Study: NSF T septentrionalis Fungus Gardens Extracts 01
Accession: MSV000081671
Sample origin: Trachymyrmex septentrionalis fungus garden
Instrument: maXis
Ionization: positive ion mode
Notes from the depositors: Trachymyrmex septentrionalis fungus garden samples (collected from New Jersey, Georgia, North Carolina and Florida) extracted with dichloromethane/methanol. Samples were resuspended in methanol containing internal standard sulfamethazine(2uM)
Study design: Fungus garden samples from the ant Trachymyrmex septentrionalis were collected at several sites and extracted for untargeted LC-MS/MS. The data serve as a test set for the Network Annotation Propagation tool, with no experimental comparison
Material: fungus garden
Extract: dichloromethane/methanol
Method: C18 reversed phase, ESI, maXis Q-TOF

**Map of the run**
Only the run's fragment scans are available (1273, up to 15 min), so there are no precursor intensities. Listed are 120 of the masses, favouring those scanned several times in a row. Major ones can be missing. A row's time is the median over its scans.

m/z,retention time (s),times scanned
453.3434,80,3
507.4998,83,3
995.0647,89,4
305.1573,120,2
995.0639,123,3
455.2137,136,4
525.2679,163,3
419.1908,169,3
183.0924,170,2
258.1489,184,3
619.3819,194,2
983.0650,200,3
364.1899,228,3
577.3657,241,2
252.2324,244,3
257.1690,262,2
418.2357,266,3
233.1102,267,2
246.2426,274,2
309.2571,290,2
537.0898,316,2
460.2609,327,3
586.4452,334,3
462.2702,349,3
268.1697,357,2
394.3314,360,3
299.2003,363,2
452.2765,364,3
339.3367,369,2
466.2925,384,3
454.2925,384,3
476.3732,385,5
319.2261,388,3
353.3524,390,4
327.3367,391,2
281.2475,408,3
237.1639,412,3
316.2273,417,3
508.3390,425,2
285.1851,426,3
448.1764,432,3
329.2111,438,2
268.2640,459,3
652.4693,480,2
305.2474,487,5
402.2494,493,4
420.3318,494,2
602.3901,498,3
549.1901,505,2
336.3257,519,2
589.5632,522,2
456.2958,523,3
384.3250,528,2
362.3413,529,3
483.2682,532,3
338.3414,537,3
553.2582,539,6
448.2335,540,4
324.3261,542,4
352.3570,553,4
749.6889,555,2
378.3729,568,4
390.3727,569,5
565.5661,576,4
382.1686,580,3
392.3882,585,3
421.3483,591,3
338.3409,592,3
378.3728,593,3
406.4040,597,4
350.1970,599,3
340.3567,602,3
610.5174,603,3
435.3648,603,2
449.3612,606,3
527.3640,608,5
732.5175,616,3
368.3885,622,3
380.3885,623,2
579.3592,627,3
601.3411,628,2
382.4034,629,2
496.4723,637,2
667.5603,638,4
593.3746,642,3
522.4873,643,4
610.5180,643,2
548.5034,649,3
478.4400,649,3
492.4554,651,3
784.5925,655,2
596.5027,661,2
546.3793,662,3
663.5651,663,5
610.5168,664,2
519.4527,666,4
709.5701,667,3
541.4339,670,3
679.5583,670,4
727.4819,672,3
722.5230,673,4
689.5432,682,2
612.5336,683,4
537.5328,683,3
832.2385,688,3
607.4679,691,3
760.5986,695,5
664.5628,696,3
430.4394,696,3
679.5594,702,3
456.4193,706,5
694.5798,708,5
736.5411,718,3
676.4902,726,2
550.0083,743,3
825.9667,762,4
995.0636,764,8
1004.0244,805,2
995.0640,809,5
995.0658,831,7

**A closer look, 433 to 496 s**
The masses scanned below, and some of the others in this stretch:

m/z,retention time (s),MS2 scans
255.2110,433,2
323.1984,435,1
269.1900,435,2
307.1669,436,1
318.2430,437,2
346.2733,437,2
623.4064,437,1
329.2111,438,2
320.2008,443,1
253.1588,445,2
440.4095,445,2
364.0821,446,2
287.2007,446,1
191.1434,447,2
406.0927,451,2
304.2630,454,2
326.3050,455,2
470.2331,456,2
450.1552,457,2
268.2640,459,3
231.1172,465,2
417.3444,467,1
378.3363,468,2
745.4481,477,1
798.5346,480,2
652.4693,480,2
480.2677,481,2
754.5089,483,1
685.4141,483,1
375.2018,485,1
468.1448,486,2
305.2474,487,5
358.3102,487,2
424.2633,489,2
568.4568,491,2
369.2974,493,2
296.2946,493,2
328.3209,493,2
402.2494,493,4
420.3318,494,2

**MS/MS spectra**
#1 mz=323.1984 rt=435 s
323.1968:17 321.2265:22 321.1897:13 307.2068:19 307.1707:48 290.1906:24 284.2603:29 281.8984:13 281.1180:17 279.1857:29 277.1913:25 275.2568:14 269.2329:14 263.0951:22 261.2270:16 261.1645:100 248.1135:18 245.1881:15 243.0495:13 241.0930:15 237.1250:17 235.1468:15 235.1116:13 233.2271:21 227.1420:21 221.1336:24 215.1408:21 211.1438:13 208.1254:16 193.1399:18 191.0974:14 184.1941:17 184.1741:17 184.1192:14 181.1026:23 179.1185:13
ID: Tentative composition C20H28NaO2+. Another ion of the same compound would help confirm this. Some main peaks are unassigned, so the spectrum may be mixed.

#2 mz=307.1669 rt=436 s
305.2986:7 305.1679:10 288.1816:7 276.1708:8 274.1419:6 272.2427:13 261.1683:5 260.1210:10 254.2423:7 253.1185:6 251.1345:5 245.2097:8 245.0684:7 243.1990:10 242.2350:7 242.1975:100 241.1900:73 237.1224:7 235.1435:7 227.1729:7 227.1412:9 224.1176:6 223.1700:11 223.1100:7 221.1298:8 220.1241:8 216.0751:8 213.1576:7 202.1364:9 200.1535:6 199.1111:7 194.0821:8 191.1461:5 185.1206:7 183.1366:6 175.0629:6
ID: Tentative composition C19H24NaO2+. Another ion of the same compound would help confirm this. Some main peaks are unassigned, so the spectrum may be mixed.

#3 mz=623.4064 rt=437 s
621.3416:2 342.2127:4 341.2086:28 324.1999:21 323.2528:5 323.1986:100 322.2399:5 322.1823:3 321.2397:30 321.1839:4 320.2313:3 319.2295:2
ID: Composition C40H56NaO4+; not identified further. Estimated probability 0.95.
Peak formulas, by exact mass:
  321.1839 C22H25O2+
  321.2397 C18H34NaO3+
  323.1986 C20H28NaO2+
  341.2086 C20H30NaO3+

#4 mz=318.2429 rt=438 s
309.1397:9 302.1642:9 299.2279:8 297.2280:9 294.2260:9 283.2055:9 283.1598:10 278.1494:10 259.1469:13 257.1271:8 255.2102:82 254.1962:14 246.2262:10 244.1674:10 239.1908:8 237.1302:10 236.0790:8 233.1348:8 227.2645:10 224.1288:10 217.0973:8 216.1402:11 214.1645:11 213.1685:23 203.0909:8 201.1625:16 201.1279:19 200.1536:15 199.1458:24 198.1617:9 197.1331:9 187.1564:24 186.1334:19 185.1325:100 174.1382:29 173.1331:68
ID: Composition C20H32NO2+; not identified further. Estimated probability 0.99.
Chance of each structure for C20H28O2 [M+NH4]+:
  CC(C)c1ccc2c(c1)CCC1C(C)(OC=O)CCCC21C 10%
  something else 90%
Peak formulas, by exact mass:
  173.1331 C13H17+ loss of C7H15NO2
  185.1325 C14H17+ loss of C6H15NO2
  201.1279 C14H17O+ loss of C6H15NO
  255.2102 C19H27+ loss of CH5NO2
  283.2055 C20H27O+ loss of H2O + NH3

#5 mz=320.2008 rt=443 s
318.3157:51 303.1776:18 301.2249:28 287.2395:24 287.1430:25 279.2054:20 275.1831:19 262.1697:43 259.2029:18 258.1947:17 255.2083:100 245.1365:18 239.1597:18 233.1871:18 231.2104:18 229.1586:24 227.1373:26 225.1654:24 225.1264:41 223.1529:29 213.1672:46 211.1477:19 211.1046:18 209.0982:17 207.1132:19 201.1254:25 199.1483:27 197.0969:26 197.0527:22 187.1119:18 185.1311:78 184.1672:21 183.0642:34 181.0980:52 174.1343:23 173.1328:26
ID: Unknown.

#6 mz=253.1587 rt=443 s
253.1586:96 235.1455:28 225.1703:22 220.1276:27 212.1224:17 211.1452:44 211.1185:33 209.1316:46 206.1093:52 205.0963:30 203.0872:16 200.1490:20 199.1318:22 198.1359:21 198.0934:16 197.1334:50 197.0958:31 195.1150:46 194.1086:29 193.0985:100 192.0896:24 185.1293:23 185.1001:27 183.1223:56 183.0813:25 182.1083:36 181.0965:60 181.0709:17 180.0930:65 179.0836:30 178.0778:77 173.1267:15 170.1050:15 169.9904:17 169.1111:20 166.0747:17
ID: Tentative composition C18H21O+. Some main peaks are unassigned, so the spectrum may be mixed.

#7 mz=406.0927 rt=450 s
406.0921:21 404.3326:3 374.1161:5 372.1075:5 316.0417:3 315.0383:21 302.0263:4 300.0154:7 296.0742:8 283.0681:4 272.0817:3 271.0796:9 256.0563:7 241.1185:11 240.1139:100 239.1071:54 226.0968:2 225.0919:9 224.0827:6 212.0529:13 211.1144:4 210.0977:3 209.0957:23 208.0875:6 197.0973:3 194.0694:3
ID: Candidate ion formulas, none certain: C17H21NNaO7S+, score 0.30.

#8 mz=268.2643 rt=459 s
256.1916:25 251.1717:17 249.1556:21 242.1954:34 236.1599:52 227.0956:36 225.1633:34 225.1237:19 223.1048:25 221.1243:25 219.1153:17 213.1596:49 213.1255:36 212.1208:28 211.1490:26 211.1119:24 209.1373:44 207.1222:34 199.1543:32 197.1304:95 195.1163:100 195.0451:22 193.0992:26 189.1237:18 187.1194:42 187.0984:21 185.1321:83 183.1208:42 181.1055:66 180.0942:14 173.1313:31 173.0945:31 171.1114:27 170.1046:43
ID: Tentative composition C17H34NO+. A better scan would help confirm this. Some main peaks are unassigned, so the spectrum may be mixed.

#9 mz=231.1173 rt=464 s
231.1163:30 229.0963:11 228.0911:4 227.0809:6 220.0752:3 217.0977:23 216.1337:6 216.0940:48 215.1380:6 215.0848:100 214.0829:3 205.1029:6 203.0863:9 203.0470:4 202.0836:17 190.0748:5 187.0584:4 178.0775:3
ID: Tentative composition C18H15+. Possibly formed in the source. Estimated probability 0.71.
Peak formulas, by exact mass:
  203.0863 C16H11+ loss of C2H4
  215.0848 C17H11+ loss of CH4
  216.0940 C17H12+•
  231.1163 C18H15+ (precursor)

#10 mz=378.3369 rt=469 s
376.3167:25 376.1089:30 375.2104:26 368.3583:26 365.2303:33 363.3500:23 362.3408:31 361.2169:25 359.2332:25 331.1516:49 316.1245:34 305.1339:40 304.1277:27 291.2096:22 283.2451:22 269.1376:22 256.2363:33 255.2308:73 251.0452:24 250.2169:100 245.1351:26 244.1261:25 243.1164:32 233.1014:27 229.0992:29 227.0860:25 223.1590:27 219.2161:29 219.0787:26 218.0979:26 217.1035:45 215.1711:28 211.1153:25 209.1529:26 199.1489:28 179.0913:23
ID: Tentative composition C24H44NO2+. Some main peaks are unassigned, so the spectrum may be mixed.

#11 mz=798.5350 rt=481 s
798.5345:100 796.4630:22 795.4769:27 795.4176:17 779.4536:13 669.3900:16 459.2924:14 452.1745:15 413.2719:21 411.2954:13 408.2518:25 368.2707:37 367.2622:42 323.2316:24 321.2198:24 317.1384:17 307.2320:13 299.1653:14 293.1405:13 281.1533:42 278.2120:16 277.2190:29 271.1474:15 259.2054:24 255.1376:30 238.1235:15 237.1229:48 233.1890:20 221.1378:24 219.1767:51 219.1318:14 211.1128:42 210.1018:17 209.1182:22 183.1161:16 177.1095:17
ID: Tentative composition C42H79NaO10P+. The selected precursor is its M+1 isotope peak.

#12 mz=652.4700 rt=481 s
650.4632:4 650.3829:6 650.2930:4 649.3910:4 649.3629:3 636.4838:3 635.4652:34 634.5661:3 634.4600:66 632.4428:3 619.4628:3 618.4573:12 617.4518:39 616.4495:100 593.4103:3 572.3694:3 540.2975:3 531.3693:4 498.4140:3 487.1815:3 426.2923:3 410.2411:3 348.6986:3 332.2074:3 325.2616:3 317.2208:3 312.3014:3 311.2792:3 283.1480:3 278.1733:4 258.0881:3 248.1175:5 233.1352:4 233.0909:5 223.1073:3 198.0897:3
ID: Tentative composition C39H62N3O5+. A better scan would help confirm this. Estimated probability 0.74.
Peak formulas, by exact mass:
  233.0909 C12H13N2O3+
  248.1175 C16H14N3+
  616.4495 C39H58N3O3+ loss of 2 H2O
  634.4600 C39H60N3O4+ loss of H2O
  635.4652 C39H61N3O4+•

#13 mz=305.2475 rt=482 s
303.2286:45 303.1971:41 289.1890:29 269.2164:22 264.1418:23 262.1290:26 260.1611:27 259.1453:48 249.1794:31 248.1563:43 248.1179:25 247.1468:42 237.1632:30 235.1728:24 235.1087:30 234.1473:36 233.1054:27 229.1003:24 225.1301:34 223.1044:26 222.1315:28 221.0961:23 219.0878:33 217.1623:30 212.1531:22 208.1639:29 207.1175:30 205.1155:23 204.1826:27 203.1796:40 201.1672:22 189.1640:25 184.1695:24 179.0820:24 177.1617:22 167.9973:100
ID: Tentative composition C20H33O2+. Some main peaks are unassigned, so the spectrum may be mixed.

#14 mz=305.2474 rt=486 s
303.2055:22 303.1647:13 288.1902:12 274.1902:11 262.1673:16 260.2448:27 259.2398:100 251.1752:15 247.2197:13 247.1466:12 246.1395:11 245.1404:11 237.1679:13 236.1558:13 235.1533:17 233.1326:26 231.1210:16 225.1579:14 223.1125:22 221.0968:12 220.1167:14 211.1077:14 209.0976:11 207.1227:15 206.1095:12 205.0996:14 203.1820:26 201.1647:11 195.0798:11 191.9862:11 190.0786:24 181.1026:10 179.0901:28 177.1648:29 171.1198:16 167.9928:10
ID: Tentative composition C20H33O2+. Some main peaks are unassigned, so the spectrum may be mixed.

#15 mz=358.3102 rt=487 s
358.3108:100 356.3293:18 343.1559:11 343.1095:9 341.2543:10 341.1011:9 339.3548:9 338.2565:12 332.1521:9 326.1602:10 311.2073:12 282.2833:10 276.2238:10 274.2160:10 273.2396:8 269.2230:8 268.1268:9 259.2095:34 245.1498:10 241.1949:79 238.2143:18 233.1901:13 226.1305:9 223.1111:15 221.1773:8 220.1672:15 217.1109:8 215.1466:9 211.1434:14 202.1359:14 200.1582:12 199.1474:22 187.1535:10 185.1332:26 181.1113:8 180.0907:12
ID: Tentative composition C24H40NO+.

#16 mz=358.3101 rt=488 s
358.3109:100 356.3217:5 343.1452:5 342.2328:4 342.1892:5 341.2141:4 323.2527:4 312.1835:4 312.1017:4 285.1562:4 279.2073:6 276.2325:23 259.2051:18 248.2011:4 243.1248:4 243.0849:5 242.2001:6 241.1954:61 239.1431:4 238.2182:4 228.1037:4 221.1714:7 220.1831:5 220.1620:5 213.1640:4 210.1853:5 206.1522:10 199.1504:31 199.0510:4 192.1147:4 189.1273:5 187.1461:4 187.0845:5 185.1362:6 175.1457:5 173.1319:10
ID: Tentative composition C24H40NO+. Estimated probability 0.89.
Peak formulas, by exact mass:
  173.1319 C13H17+ loss of C11H23NO
  189.1273 C13H17O+ loss of C11H23N
  210.1853 C13H24NO+ loss of C11H16
  213.1640 C16H21+ loss of C8H19NO
  241.1954 C18H25+ loss of C6H15NO
  248.2011 C16H26NO+ loss of C8H14
  259.2051 C18H27O+ loss of C6H13N
  276.2325 C18H30NO+ loss of C6H10
  358.3109 C24H40NO+ (precursor)

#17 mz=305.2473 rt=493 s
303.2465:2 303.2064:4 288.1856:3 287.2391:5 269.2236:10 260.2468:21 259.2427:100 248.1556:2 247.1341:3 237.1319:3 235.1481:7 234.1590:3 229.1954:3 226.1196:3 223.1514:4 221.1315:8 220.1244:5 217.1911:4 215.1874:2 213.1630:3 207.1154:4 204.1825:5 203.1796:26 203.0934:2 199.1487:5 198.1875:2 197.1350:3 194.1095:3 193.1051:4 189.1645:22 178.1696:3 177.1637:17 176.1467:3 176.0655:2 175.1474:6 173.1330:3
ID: Likely formula C20H32O2 ([M+H]+, ion C20H33O2+). A better scan would help confirm this. Estimated probability 0.71.
Chance of each structure for C20H32O2 [M+H]+:
  8(14)-Abietenic acid, CC(C)C1C=C2CCC3C(C)(C(=O)O)CCCC3(C)C2CC1 16%
  CCC1(C)C=C2CCC3C(C)(C(=O)O)CCCC3(C)C2CC1 4%
  8-Abietenic acid, CC(C)C1CCC2=C(CCC3C(C)(C(=O)O)CCCC23C)C1 4%
  something else 76%
Peak formulas, by exact mass:
  175.1474 C13H19+ loss of C7H14O2
  177.1637 C13H21+ loss of C7H12O2
  189.1645 C14H21+ loss of C6H12O2
  203.1796 C15H23+ loss of C5H10O2
  259.2427 C19H31+ loss of CH2O2

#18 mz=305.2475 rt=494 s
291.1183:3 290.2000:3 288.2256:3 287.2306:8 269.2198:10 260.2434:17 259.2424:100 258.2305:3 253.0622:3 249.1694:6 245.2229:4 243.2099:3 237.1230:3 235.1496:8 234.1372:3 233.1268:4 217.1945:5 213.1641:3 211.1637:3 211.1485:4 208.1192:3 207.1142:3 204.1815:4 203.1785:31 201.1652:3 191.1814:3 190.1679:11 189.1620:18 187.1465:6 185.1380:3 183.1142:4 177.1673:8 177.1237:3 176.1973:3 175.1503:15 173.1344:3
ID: Likely formula C20H32O2 ([M+H]+, ion C20H33O2+). A better scan would help confirm this. Estimated probability 0.71.
Chance of each structure for C20H32O2 [M+H]+:
  8(14)-Abietenic acid, CC(C)C1C=C2CCC3C(C)(C(=O)O)CCCC3(C)C2CC1 16%
  CCC1(C)C=C2CCC3C(C)(C(=O)O)CCCC3(C)C2CC1 4%
  8-Abietenic acid, CC(C)C1CCC2=C(CCC3C(C)(C(=O)O)CCCC23C)C1 4%
  something else 76%
Peak formulas, by exact mass:
  203.1785 C15H23+ loss of C5H10O2
  217.1945 C16H25+ loss of C4H8O2
  259.2424 C19H31+ loss of CH2O2

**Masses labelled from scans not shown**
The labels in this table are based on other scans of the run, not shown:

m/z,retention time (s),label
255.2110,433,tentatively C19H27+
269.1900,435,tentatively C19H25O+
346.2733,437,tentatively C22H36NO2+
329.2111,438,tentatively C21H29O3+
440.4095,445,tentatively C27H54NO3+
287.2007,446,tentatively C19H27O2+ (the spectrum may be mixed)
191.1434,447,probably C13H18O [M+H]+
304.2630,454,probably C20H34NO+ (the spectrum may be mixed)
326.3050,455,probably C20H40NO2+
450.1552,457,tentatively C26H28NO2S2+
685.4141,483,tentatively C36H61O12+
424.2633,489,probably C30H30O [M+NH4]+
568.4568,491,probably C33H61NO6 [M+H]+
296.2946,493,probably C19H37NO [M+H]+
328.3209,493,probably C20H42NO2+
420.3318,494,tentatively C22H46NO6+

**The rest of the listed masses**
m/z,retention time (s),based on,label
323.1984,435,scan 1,tentatively C20H28NaO2+ (the spectrum may be mixed)
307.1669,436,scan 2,tentatively C19H24NaO2+ (the spectrum may be mixed)
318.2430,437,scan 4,C20H32NO2+
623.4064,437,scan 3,C40H56NaO4+
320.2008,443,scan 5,no label
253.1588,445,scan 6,tentatively C18H21O+ (the spectrum may be mixed)
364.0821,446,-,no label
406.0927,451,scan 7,no label
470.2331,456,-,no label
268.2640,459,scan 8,tentatively C17H34NO+ (the spectrum may be mixed)
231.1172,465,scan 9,tentatively C18H15+
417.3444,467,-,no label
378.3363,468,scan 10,tentatively C24H44NO2+ (the spectrum may be mixed)
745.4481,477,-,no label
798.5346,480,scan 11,perhaps an isotope peak of C42H79NaO10P+
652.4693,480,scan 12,tentatively C39H62N3O5+
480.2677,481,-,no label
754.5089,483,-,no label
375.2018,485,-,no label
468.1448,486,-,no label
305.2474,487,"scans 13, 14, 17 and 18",probably C20H32O2 [M+H]+
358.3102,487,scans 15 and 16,tentatively C24H40NO+
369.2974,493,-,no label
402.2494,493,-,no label